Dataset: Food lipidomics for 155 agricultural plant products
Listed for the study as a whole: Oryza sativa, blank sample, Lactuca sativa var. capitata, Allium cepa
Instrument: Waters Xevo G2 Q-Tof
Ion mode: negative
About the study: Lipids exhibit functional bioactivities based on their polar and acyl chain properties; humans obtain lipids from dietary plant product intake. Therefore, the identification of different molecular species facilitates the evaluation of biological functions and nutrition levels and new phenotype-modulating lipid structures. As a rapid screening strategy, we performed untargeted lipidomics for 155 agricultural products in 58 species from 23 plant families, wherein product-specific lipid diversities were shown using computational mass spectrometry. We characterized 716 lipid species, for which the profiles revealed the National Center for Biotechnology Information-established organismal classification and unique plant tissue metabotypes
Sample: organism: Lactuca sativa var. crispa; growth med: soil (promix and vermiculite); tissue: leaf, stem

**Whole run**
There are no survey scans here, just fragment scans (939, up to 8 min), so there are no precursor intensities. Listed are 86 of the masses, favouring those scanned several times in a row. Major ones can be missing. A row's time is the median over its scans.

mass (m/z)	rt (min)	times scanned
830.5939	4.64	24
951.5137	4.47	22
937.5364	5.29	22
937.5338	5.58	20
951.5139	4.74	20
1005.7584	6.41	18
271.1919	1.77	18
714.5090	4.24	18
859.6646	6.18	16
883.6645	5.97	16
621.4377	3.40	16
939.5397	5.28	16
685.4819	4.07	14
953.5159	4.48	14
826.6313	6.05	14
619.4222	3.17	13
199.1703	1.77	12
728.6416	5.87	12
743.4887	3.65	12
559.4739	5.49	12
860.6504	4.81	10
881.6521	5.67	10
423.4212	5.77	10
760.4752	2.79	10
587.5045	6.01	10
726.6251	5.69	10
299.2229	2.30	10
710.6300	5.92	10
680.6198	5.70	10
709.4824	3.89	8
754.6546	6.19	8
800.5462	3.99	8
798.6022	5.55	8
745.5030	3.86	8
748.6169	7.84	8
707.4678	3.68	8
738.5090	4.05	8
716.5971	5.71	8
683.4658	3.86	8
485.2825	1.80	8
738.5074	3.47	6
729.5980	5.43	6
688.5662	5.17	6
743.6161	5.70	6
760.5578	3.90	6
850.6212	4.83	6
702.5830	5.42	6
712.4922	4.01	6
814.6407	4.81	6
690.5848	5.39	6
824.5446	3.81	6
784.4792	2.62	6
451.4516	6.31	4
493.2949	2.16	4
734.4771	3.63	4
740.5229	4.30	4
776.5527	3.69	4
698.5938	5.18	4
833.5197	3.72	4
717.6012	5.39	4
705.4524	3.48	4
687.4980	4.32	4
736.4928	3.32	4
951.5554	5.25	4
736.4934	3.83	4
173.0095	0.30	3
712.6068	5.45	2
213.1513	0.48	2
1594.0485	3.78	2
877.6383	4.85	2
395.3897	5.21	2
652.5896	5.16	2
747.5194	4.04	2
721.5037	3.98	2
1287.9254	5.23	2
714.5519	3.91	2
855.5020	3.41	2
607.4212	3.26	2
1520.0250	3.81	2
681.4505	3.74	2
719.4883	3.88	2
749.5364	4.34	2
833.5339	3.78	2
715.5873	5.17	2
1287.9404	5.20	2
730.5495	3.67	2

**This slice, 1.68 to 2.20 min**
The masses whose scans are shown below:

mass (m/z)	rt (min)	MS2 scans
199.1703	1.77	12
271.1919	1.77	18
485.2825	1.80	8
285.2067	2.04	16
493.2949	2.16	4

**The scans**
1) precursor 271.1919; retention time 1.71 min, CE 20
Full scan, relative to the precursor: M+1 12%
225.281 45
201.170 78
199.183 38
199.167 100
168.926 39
Ion formula probably C15H27O4-. Some main peaks are unassigned, so the spectrum may be mixed.

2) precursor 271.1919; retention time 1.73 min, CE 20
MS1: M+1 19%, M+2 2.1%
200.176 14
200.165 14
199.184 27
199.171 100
Ion C15H27O4-, likely [M-H]- of C15H28O4; structure open. A better scan would help confirm this. Estimated probability 0.90.
Chance of each structure for C15H28O4 [M-H]-: 3-dodecanoyloxypropanoic acid, CCCCCCCCCCCC(=O)OCCC(=O)O, p=19%; 2-dodecanoyloxypropanoic acid, CCCCCCCCCCCC(=O)OC(C)C(=O)O, p=4%; something else, p=77%
Peak assignments: m/z 199.171 C12H23O2- (C3H4O2 lost)

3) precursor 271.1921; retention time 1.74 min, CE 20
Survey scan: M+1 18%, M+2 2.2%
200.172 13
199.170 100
Ion C15H27O4-, likely [M-H]- of C15H28O4; structure open. Estimated probability 0.86.
Peak assignments: m/z 199.170 C12H23O2- (C3H4O2 lost)

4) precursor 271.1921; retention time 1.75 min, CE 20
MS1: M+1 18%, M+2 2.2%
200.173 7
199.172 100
Composition C15H27O4-; not identified further. A better scan would help confirm this. Some main peaks are unassigned, so the spectrum may be mixed.

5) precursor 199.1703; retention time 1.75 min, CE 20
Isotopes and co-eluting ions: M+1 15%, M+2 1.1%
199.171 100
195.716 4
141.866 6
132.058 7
Composition C12H23O2-; not identified further. May be an in-source fragment.

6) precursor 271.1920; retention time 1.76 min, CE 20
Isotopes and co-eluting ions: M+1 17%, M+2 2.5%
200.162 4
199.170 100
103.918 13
Ion C15H27O4-, likely [M-H]- of C15H28O4; structure open. Estimated probability 0.85.
Peak assignments: m/z 199.170 C12H23O2- (C3H4O2 lost)

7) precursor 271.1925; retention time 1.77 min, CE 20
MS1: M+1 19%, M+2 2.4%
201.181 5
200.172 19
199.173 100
Composition C15H27O4-; not identified further. A better scan would help confirm this. Some main peaks are unassigned, so the spectrum may be mixed.

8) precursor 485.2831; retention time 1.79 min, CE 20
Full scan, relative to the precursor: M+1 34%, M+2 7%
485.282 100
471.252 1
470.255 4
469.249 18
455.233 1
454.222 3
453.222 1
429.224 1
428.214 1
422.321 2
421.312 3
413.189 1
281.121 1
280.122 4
[M-H]- of C29H43O4P; best candidate, uncertain: CC(C)(C)c1cc2c(c(C(C)(C)C)c1)OP(=O)(O)Oc1c(cc(C(C)(C)C)cc1C(C)(C)C)C2. A better scan would help confirm this. Estimated probability 0.58.
Chance of each structure for C29H43O4P [M-H]-: CC(C)(C)c1cc2c(c(C(C)(C)C)c1)OP(=O)(O)Oc1c(cc(C(C)(C)C)cc1C(C)(C)C)C2, p=58%; something else, p=42%
Peak assignments: m/z 455.233 C27H36O4P- (C2H6 lost); m/z 469.249 C28H38O4P- (CH4 lost); m/z 485.282 precursor

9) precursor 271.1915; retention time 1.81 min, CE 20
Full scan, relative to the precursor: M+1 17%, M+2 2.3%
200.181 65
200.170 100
Composition C15H27O4-; not identified further. A better scan would help confirm this. Some main peaks are unassigned, so the spectrum may be mixed.

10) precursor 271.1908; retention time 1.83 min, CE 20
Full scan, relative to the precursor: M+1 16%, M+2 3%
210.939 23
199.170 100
Ion C15H27O4-, likely [M-H]- of C15H28O4; structure open. A better scan would help confirm this. Estimated probability 0.79.
Peak assignments: m/z 199.170 C12H23O2- (C3H4O2 lost)

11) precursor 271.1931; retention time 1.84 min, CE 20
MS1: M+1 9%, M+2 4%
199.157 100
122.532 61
Ion formula probably C15H27O4-. A better scan would help confirm this. Some main peaks are unassigned, so the spectrum may be mixed.

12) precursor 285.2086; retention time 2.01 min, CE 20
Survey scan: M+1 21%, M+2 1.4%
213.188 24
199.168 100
Ion formula probably C16H29O4-. Some main peaks are unassigned, so the spectrum may be mixed.

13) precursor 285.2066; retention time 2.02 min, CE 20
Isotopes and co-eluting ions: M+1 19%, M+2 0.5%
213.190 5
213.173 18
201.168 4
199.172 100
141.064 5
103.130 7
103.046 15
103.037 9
Ion C16H29O4-, likely [M-H]- of C16H30O4; structure open. A better scan would help confirm this. Estimated probability 0.88.
Chance of each structure for C16H30O4 [M-H]-: 4-dodecanoyloxybutanoic acid, CCCCCCCCCCCC(=O)OCCCC(=O)O, p=15%; something else, p=85%
Peak assignments: m/z 199.172 C12H23O2- (C4H6O2 lost)

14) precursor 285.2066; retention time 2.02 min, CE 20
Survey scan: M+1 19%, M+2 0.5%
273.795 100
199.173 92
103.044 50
Ion C16H29O4-, likely [M-H]- of C16H30O4; structure open. Some main peaks are unassigned, so the spectrum may be mixed.

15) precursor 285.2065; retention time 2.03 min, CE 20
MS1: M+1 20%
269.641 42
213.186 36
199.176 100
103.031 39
Composition C16H29O4-; not identified further. A better scan would help confirm this. Some main peaks are unassigned, so the spectrum may be mixed.

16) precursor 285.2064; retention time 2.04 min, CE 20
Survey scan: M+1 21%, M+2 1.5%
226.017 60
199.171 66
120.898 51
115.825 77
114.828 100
Ion formula probably C16H29O4-. Some main peaks are unassigned, so the spectrum may be mixed.

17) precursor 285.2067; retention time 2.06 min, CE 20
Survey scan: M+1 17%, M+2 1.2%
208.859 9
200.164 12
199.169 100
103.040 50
Ion formula probably C16H29O4-. Estimated probability 0.68.
Peak assignments: m/z 103.040 C4H7O3-; m/z 199.169 C12H23O2- (C4H6O2 lost)

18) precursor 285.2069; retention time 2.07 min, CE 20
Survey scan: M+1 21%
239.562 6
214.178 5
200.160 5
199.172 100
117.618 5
Composition C16H29O4-; not identified further. A better scan would help confirm this.

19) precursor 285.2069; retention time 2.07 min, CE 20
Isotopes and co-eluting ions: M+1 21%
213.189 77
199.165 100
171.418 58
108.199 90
Ion formula probably C16H29O4-. Some main peaks are unassigned, so the spectrum may be mixed.

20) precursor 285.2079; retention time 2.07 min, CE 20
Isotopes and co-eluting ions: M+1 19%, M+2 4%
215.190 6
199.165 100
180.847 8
Ion C16H29O4-, likely [M-H]- of C16H30O4; structure open. Some main peaks are unassigned, so the spectrum may be mixed.

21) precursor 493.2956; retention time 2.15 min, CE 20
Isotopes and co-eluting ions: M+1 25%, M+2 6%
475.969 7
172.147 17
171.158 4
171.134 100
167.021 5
[M-H]- of C24H47O8P; best candidate, uncertain: CCCCCCCCCC(=O)OCC(COP(=O)(O)OC)OC(=O)CCCCCCCCC. Some main peaks are unassigned, so the spectrum may be mixed.

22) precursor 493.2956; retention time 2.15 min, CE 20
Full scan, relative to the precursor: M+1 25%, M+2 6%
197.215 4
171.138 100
Ion C24H46O8P-, likely [M-H]- of C24H47O8P; structure open. Estimated probability 0.74.
Peak assignments: m/z 171.138 C10H19O2-

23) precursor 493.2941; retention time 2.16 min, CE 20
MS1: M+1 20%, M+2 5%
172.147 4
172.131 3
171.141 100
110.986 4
Ion formula probably C24H46O8P-. A better scan would help confirm this. Some main peaks are unassigned, so the spectrum may be mixed.

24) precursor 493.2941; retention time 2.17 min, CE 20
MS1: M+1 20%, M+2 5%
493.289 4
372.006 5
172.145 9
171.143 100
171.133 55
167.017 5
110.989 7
Composition C24H46O8P-; not identified further. A better scan would help confirm this. Some main peaks are unassigned, so the spectrum may be mixed.

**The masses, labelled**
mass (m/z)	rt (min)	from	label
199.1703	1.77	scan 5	probably C12H23O2-
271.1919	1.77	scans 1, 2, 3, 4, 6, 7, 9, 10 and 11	probably C15H28O4 [M-H]-
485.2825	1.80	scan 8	tentatively CC(C)(C)c1cc2c(c(C(C)(C)C)c1)OP(=O)(O)Oc1c(cc(C(C)(C)C)cc1C(C)(C)C)C2, C29H43O4P [M-H]-, usually a lab contaminant
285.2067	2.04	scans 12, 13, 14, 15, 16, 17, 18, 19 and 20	probably C16H30O4 [M-H]-
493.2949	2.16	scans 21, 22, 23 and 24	tentatively CCCCCCCCCC(=O)OCC(COP(=O)(O)OC)OC(=O)CCCCCCCCC, C24H47O8P [M-H]- (the spectrum may be mixed)